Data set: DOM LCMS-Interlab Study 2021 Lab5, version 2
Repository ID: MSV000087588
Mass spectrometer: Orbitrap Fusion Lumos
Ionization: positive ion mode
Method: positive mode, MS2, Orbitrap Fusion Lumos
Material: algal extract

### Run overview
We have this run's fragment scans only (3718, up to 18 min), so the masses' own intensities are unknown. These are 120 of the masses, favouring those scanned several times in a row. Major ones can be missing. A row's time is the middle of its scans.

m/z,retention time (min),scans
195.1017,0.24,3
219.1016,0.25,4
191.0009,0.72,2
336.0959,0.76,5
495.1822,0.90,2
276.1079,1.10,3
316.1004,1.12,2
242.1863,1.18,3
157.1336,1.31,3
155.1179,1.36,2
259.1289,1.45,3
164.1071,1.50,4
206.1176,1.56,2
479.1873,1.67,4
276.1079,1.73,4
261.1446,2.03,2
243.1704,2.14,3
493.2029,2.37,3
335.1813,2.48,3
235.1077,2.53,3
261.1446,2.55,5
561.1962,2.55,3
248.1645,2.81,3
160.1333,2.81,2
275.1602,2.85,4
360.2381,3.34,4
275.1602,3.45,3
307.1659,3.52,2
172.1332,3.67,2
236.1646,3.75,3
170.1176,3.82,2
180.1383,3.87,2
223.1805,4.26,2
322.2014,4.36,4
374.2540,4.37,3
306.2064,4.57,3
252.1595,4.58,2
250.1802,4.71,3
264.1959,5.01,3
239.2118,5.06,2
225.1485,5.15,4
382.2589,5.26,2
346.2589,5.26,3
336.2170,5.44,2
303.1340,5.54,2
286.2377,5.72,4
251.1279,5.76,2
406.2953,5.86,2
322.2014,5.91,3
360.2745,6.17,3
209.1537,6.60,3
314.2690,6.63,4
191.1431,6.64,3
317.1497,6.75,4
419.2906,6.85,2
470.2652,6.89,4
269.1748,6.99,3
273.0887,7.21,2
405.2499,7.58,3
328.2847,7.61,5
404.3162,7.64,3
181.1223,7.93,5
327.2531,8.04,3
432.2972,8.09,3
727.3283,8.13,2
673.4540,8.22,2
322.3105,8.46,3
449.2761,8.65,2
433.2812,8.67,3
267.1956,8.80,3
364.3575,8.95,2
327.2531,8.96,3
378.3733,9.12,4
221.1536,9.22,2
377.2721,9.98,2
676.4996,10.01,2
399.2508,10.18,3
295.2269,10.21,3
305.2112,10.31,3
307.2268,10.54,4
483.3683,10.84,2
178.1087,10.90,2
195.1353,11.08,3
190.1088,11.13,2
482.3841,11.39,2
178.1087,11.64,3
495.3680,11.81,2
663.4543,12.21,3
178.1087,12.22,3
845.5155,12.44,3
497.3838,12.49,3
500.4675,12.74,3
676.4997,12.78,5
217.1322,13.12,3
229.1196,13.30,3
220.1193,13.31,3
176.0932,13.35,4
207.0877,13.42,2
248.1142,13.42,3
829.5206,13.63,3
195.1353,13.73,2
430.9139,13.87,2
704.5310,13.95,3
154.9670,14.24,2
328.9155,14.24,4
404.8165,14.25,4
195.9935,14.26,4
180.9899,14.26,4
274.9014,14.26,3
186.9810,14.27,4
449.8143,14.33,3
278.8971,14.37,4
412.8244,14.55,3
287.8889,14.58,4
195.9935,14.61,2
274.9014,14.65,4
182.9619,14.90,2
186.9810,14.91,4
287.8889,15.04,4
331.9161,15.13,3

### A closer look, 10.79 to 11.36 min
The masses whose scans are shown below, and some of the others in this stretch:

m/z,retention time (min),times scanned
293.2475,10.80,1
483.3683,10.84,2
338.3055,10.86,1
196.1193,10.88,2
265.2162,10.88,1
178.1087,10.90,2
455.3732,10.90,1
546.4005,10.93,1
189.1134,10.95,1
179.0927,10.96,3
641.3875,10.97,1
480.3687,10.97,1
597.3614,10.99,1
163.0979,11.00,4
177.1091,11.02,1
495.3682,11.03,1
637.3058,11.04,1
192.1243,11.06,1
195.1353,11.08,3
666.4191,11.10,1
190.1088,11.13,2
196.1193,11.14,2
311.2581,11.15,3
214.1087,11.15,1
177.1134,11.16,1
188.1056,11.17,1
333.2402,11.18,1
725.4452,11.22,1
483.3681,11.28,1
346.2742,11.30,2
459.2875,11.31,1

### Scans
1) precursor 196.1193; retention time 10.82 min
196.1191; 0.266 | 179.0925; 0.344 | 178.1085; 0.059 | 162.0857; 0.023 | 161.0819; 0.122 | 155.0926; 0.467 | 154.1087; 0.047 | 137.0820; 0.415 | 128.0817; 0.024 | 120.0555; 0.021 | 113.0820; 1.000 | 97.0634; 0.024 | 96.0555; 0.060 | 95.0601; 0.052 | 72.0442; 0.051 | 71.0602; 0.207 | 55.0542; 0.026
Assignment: The ion is C8H14N5O+.
Fragment ions: 196.1191 = precursor; 179.0925 = C8H11N4O+ (NH3 lost); 178.1085 = C8H12N5+ (H2O lost); 161.0819 = C8H9N4+ (H2O + NH3 lost); 155.0926 = C6H11N4O+ (C2H3N lost); 154.1087 = C6H12N5+ (C2H2O lost); 137.0820 = C6H9N4+ (C2H5NO lost); 113.0820 = C4H9N4+ (C4H5NO lost); 96.0555 = C4H6N3+; 95.0601 = C5H7N2+; 72.0442 = C3H6NO+; 71.0602 = C3H7N2+

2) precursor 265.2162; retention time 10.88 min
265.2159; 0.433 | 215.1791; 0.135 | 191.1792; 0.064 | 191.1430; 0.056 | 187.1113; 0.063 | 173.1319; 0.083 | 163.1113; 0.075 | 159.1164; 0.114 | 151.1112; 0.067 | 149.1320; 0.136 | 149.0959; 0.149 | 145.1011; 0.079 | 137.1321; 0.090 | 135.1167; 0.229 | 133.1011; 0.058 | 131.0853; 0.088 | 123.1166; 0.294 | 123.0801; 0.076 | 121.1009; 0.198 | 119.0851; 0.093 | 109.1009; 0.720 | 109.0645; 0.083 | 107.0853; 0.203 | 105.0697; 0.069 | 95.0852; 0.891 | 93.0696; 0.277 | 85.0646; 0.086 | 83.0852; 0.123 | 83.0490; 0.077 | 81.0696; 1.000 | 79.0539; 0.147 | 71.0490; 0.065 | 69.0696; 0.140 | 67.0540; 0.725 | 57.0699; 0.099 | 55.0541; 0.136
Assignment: The ion is C17H29O2+.
Fragment ions: 265.2159 = precursor; 215.1791 = C16H23+; 191.1792 = C14H23+ (C3H6O2 lost); 191.1430 = C13H19O+ (C4H10O lost); 163.1113 = C11H15O+; 151.1112 = C10H15O+; 149.1320 = C11H17+; 149.0959 = C10H13O+; 145.1011 = C11H13+; 137.1321 = C10H17+; 135.1167 = C10H15+; 133.1011 = C10H13+; 131.0853 = C10H11+; 123.1166 = C9H15+; 123.0801 = C8H11O+; 121.1009 = C9H13+; 119.0851 = C9H11+; 109.1009 = C8H13+; 109.0645 = C7H9O+; 107.0853 = C8H11+; 105.0697 = C8H9+; 95.0852 = C7H11+; 93.0696 = C7H9+; 85.0646 = C5H9O+; 83.0852 = C6H11+; 83.0490 = C5H7O+; 81.0696 = C6H9+; 79.0539 = C6H7+; 71.0490 = C4H7O+; 69.0696 = C5H9+; 67.0540 = C5H7+; 57.0699 = C4H9+; 55.0541 = C4H7+

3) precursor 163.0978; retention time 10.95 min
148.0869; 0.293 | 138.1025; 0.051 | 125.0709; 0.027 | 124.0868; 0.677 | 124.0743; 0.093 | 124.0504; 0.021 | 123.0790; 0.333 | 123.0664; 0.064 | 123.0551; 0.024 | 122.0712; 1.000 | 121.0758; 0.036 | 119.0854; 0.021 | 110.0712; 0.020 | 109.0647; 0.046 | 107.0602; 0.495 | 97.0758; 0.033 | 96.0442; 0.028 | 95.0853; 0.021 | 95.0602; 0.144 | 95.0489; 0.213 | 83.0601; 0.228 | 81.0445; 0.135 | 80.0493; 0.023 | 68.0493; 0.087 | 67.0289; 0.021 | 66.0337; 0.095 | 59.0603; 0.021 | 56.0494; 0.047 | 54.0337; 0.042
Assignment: The ion is C8H11N4+.
Fragment ions: 124.0868 = C6H10N3+ (C2HN lost); 123.0790 = C6H9N3+•; 123.0664 = C5H7N4+ (C3H4 lost); 122.0712 = C6H8N3+ (C2H3N lost); 107.0602 = C6H7N2+ (C2H4N2 lost); 95.0602 = C5H7N2+ (C3H4N2 lost); 83.0601 = C4H7N2+ (C4H4N2 lost); 81.0445 = C4H5N2+ (C4H6N2 lost); 68.0493 = C4H6N+ (C4H5N3 lost); 66.0337 = C4H4N+ (C4H7N3 lost); 56.0494 = C3H6N+; 54.0337 = C3H4N+

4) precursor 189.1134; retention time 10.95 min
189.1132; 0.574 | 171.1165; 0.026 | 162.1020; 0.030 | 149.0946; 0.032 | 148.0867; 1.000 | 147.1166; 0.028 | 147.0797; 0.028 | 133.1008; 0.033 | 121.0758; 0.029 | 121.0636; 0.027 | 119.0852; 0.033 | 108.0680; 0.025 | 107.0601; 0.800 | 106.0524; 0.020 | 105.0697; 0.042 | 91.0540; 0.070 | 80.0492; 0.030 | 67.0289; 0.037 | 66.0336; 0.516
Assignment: The ion is C10H13N4+.
Fragment ions: 189.1132 = precursor; 148.0867 = C8H10N3+ (C2H3N lost); 107.0601 = C6H7N2+ (C4H6N2 lost); 105.0697 = C8H9+ (C2H4N4 lost); 91.0540 = C7H7+ (C3H6N4 lost); 66.0336 = C4H4N+

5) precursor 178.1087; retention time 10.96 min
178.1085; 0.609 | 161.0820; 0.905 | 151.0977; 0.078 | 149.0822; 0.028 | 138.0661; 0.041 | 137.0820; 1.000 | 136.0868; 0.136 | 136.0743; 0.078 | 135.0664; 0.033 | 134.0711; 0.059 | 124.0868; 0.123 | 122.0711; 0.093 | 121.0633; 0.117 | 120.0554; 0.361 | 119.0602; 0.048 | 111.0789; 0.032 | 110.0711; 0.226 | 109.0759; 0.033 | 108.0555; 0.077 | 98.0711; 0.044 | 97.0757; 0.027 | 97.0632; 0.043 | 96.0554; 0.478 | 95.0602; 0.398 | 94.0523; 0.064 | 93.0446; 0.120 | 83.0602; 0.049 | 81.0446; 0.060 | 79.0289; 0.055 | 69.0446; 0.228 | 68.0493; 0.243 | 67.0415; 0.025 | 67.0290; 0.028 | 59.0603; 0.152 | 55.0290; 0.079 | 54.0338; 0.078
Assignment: The ion is C8H12N5+.
Fragment ions: 178.1085 = precursor; 161.0820 = C8H9N4+ (NH3 lost); 151.0977 = C7H11N4+ (HCN lost); 137.0820 = C6H9N4+ (C2H3N lost); 136.0868 = C7H10N3+ (CH2N2 lost); 134.0711 = C7H8N3+ (CH4N2 lost); 124.0868 = C6H10N3+ (C2H2N2 lost); 122.0711 = C6H8N3+ (C2H4N2 lost); 121.0633 = C6H7N3+•; 120.0554 = C6H6N3+ (C2H6N2 lost); 119.0602 = C7H7N2+ (CH5N3 lost); 110.0711 = C5H8N3+ (C3H4N2 lost); 108.0555 = C5H6N3+ (C3H6N2 lost); 98.0711 = C4H8N3+ (C4H4N2 lost); 96.0554 = C4H6N3+ (C4H6N2 lost); 95.0602 = C5H7N2+ (C3H5N3 lost); 93.0446 = C5H5N2+ (C3H7N3 lost); 83.0602 = C4H7N2+ (C4H5N3 lost); 81.0446 = C4H5N2+ (C4H7N3 lost); 79.0289 = C4H3N2+ (C4H9N3 lost); 69.0446 = C3H5N2+; 68.0493 = C4H6N+; 59.0603 = C2H7N2+; 55.0290 = C2H3N2+; 54.0338 = C3H4N+

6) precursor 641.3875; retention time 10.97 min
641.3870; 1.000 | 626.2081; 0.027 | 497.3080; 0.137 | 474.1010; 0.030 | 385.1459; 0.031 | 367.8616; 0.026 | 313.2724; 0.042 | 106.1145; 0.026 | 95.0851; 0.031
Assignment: Low-mass fragments fit 95.0851 C7H11+. Tentative formulas, best first: C32H58NaO11+, score 0.44.

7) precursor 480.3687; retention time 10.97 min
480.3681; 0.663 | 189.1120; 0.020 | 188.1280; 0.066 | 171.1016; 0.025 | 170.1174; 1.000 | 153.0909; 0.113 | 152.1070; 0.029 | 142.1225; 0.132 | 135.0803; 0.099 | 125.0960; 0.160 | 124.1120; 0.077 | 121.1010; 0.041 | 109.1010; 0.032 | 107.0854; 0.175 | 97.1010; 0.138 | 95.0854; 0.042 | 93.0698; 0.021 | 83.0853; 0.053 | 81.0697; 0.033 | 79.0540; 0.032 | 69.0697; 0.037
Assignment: The ion is C28H50NO5+.
Fragment ions: 480.3681 = precursor; 188.1280 = C9H18NO3+; 170.1174 = C9H16NO2+; 153.0909 = C9H13O2+; 142.1225 = C8H16NO+; 135.0803 = C9H11O+; 125.0960 = C8H13O+; 124.1120 = C8H14N+; 121.1010 = C9H13+; 107.0854 = C8H11+; 97.1010 = C7H13+; 95.0854 = C7H11+; 83.0853 = C6H11+

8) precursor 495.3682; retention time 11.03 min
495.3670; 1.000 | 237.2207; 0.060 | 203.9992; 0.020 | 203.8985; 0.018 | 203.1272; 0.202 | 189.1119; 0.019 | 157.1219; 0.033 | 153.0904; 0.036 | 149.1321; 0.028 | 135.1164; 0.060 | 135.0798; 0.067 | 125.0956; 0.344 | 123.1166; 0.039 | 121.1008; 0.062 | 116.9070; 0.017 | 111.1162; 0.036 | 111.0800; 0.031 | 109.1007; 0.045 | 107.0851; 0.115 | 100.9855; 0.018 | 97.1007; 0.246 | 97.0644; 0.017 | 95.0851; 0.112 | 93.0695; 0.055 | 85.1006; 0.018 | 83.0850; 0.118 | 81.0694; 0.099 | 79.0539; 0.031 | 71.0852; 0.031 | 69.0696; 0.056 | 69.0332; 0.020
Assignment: Ion formula probably C29H51O6+.
Fragment ions: 495.3670 = precursor; 237.2207 = C16H29O+; 203.1272 = C10H19O4+; 189.1119 = C9H17O4+; 157.1219 = C9H17O2+; 153.0904 = C9H13O2+; 149.1321 = C11H17+; 135.1164 = C10H15+; 135.0798 = C9H11O+; 125.0956 = C8H13O+; 123.1166 = C9H15+; 121.1008 = C9H13+; 111.1162 = C8H15+; 111.0800 = C7H11O+; 109.1007 = C8H13+; 107.0851 = C8H11+; 97.1007 = C7H13+; 97.0644 = C6H9O+; 95.0851 = C7H11+; 93.0695 = C7H9+; 85.1006 = C6H13+; 83.0850 = C6H11+; 81.0694 = C6H9+; 79.0539 = C6H7+; 71.0852 = C5H11+; 69.0696 = C5H9+; 69.0332 = C4H5O+

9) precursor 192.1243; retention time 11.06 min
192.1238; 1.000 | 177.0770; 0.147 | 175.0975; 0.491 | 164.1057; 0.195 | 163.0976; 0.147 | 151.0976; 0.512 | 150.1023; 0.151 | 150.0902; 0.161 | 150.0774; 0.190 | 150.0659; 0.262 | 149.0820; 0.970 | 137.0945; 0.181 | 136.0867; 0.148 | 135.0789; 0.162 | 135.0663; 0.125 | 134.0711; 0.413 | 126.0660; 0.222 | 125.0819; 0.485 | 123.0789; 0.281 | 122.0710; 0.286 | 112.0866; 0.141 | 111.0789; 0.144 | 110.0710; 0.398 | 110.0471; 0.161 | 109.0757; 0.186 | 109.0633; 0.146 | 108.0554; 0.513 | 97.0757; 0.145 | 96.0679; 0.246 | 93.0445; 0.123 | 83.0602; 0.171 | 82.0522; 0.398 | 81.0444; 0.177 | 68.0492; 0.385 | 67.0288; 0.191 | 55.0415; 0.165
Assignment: The ion is C9H14N5+.
Fragment ions: 192.1238 = precursor; 175.0975 = C9H11N4+ (NH3 lost); 164.1057 = C8H12N4+•; 163.0976 = C8H11N4+ (CH3N lost); 151.0976 = C7H11N4+ (C2H3N lost); 150.1023 = C8H12N3+ (CH2N2 lost); 150.0902 = C7H10N4+•; 150.0774 = C6H8N5+ (C3H6 lost); 149.0820 = C7H9N4+ (C2H5N lost); 137.0945 = C7H11N3+•; 136.0867 = C7H10N3+ (C2H4N2 lost); 135.0789 = C7H9N3+•; 135.0663 = C6H7N4+ (C3H7N lost); 134.0711 = C7H8N3+ (C2H6N2 lost); 125.0819 = C5H9N4+ (C4H5N lost); 123.0789 = C6H9N3+•; 122.0710 = C6H8N3+ (C3H6N2 lost); 112.0866 = C5H10N3+ (C4H4N2 lost); 110.0710 = C5H8N3+ (C4H6N2 lost); 109.0757 = C6H9N2+ (C3H5N3 lost); 109.0633 = C5H7N3+•; 108.0554 = C5H6N3+ (C4H8N2 lost); 97.0757 = C5H9N2+ (C4H5N3 lost); 93.0445 = C5H5N2+ (C4H9N3 lost); 83.0602 = C4H7N2+; 81.0444 = C4H5N2+; 68.0492 = C4H6N+; 67.0288 = C3H3N2+

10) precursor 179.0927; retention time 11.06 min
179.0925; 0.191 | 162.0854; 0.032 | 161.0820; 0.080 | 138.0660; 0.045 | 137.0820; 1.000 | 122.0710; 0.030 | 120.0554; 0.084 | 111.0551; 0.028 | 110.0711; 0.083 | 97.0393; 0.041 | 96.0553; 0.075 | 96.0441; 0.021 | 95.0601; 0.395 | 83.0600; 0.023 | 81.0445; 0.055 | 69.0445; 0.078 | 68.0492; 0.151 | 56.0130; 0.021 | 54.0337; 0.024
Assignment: The ion is C8H11N4O+.
Fragment ions: 179.0925 = precursor; 161.0820 = C8H9N4+ (H2O lost); 138.0660 = C6H8N3O+ (C2H3N lost); 137.0820 = C6H9N4+ (C2H2O lost); 120.0554 = C6H6N3+ (C2H5NO lost); 110.0711 = C5H8N3+ (C3H3NO lost); 97.0393 = C4H5N2O+ (C4H6N2 lost); 96.0553 = C4H6N3+ (C4H5NO lost); 95.0601 = C5H7N2+ (C3H4N2O lost); 81.0445 = C4H5N2+ (C4H6N2O lost); 69.0445 = C3H5N2+; 68.0492 = C4H6N+

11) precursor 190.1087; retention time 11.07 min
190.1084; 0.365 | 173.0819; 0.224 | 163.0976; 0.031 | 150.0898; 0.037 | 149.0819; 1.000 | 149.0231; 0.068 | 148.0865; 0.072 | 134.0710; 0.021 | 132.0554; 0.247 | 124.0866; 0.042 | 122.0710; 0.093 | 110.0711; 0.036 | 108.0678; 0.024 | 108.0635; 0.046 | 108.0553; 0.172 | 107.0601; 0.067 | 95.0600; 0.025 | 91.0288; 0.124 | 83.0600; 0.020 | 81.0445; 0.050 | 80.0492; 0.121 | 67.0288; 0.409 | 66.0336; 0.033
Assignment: The ion is C9H12N5+.
Fragment ions: 190.1084 = precursor; 173.0819 = C9H9N4+ (NH3 lost); 149.0819 = C7H9N4+ (C2H3N lost); 148.0865 = C8H10N3+ (CH2N2 lost); 132.0554 = C7H6N3+ (C2H6N2 lost); 124.0866 = C6H10N3+ (C3H2N2 lost); 122.0710 = C6H8N3+ (C3H4N2 lost); 108.0553 = C5H6N3+ (C4H6N2 lost); 107.0601 = C6H7N2+ (C3H5N3 lost); 91.0288 = C5H3N2+ (C4H9N3 lost); 81.0445 = C4H5N2+; 80.0492 = C5H6N+; 67.0288 = C3H3N2+

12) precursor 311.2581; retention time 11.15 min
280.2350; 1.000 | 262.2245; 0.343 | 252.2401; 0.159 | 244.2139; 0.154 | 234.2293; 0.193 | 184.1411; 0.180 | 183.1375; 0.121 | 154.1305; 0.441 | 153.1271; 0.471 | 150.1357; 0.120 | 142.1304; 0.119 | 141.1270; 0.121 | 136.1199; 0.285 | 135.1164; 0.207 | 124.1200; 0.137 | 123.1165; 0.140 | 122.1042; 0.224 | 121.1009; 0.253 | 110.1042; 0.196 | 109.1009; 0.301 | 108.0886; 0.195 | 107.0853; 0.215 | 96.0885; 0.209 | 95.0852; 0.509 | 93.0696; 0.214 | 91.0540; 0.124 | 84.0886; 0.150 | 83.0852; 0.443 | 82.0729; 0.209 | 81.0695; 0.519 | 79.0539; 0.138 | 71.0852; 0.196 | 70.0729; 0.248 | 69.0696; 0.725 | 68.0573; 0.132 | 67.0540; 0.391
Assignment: The ion is C19H35O3+.
Fragment ions: 183.1375 = C11H19O2+; 153.1271 = C10H17O+; 141.1270 = C9H17O+; 135.1164 = C10H15+; 123.1165 = C9H15+; 121.1009 = C9H13+; 109.1009 = C8H13+; 107.0853 = C8H11+; 95.0852 = C7H11+; 93.0696 = C7H9+; 91.0540 = C7H7+; 83.0852 = C6H11+; 81.0695 = C6H9+; 79.0539 = C6H7+; 71.0852 = C5H11+; 69.0696 = C5H9+; 67.0540 = C5H7+

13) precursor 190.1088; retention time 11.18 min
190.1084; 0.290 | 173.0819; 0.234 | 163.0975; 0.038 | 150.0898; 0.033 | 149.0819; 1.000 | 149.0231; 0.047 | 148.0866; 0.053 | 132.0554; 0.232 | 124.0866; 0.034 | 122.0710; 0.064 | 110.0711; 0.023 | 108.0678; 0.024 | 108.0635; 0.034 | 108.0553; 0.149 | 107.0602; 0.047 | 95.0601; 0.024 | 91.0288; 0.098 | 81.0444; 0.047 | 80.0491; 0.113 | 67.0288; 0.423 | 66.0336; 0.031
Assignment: The ion is C9H12N5+.
Fragment ions: 190.1084 = precursor; 173.0819 = C9H9N4+ (NH3 lost); 149.0819 = C7H9N4+ (C2H3N lost); 148.0866 = C8H10N3+ (CH2N2 lost); 132.0554 = C7H6N3+ (C2H6N2 lost); 122.0710 = C6H8N3+ (C3H4N2 lost); 108.0553 = C5H6N3+ (C4H6N2 lost); 107.0602 = C6H7N2+ (C3H5N3 lost); 91.0288 = C5H3N2+ (C4H9N3 lost); 81.0444 = C4H5N2+; 80.0491 = C5H6N+; 67.0288 = C3H3N2+

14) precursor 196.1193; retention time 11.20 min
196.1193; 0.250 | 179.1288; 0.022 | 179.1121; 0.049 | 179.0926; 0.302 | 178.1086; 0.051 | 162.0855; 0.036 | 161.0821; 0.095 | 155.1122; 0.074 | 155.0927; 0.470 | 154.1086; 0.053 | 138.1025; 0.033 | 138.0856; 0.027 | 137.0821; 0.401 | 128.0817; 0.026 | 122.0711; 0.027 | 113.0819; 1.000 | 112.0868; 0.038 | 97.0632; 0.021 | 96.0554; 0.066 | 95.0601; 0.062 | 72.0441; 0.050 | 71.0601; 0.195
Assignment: The ion is C8H14N5O+.
Fragment ions: 196.1193 = precursor; 179.0926 = C8H11N4O+ (NH3 lost); 178.1086 = C8H12N5+ (H2O lost); 161.0821 = C8H9N4+ (H2O + NH3 lost); 155.0927 = C6H11N4O+ (C2H3N lost); 154.1086 = C6H12N5+ (C2H2O lost); 137.0821 = C6H9N4+ (C2H5NO lost); 113.0819 = C4H9N4+ (C4H5NO lost); 96.0554 = C4H6N3+; 95.0601 = C5H7N2+; 72.0441 = C3H6NO+; 71.0601 = C3H7N2+

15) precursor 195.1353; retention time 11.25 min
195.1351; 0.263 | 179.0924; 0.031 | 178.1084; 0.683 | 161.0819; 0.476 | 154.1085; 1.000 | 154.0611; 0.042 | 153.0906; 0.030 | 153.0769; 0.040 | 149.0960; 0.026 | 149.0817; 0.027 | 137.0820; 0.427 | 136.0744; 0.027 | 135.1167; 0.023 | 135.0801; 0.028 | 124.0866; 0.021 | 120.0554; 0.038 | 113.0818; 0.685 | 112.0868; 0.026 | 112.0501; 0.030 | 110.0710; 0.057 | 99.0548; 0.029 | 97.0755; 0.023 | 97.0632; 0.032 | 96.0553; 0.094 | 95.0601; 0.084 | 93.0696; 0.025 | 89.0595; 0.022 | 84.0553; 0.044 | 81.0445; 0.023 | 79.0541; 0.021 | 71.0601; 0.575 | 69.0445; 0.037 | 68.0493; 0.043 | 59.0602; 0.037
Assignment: The ion is C8H15N6+.
Fragment ions: 195.1351 = precursor; 178.1084 = C8H12N5+ (NH3 lost); 154.1085 = C6H12N5+ (C2H3N lost); 137.0820 = C6H9N4+ (C2H6N2 lost); 113.0818 = C4H9N4+ (C4H6N2 lost); 110.0710 = C5H8N3+ (C3H7N3 lost); 96.0553 = C4H6N3+ (C4H9N3 lost); 95.0601 = C5H7N2+; 84.0553 = C3H6N3+; 71.0601 = C3H7N2+; 68.0493 = C4H6N+

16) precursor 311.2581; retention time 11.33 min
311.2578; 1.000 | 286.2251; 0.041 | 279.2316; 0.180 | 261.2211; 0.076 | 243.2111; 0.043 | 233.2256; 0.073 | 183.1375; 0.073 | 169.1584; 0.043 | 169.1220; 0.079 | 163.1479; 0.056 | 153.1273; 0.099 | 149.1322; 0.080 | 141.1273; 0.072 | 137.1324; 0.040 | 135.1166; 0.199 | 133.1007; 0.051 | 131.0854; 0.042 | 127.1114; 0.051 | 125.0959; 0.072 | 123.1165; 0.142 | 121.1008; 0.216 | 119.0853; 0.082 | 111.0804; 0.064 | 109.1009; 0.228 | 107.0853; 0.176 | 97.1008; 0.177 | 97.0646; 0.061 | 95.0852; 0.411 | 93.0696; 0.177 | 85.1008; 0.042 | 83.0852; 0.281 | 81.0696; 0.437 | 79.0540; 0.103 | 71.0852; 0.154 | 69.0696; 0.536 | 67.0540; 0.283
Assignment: The ion is C19H35O3+.
Fragment ions: 311.2578 = precursor; 279.2316 = C18H31O2+ (CH4O lost); 261.2211 = C18H29O+; 243.2111 = C18H27+; 233.2256 = C17H29+ (C2H6O3 lost); 183.1375 = C11H19O2+; 169.1584 = C11H21O+; 169.1220 = C10H17O2+; 163.1479 = C12H19+; 153.1273 = C10H17O+; 149.1322 = C11H17+; 141.1273 = C9H17O+; 137.1324 = C10H17+; 135.1166 = C10H15+; 133.1007 = C10H13+; 131.0854 = C10H11+; 127.1114 = C8H15O+; 125.0959 = C8H13O+; 123.1165 = C9H15+; 121.1008 = C9H13+; 119.0853 = C9H11+; 111.0804 = C7H11O+; 109.1009 = C8H13+; 107.0853 = C8H11+; 97.1008 = C7H13+; 97.0646 = C6H9O+; 95.0852 = C7H11+; 93.0696 = C7H9+; 85.1008 = C6H13+; 83.0852 = C6H11+; 81.0696 = C6H9+; 79.0540 = C6H7+; 71.0852 = C5H11+; 69.0696 = C5H9+; 67.0540 = C5H7+

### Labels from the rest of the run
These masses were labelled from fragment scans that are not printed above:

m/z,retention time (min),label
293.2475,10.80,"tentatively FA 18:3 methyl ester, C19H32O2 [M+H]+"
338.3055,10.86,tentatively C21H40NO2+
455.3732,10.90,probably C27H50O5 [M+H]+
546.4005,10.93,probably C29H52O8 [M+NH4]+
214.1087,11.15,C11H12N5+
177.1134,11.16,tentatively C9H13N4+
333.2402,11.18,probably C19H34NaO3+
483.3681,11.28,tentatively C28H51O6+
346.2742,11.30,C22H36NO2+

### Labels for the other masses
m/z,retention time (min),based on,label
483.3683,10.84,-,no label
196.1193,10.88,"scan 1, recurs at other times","C8H14N5O+ (perhaps background, or a peak's tail)"
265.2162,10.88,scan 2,C17H29O2+
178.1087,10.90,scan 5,C8H12N5+
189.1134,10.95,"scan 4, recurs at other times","C10H13N4+ (perhaps background, or a peak's tail)"
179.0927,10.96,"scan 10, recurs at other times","C8H11N4O+ (perhaps background, or a peak's tail)"
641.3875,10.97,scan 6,no label
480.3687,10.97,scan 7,C28H50NO5+
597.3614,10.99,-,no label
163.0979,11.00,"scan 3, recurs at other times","C8H11N4+ (perhaps background, or a peak's tail)"
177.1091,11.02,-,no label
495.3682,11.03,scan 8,tentatively C29H51O6+
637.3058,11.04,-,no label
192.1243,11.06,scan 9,C9H14N5+
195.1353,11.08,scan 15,C8H15N6+
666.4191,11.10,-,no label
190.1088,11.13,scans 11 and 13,C9H12N5+
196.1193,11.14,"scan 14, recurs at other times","C8H14N5O+ (perhaps background, or a peak's tail)"
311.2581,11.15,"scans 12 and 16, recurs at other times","C19H35O3+ (perhaps background, or a peak's tail)"
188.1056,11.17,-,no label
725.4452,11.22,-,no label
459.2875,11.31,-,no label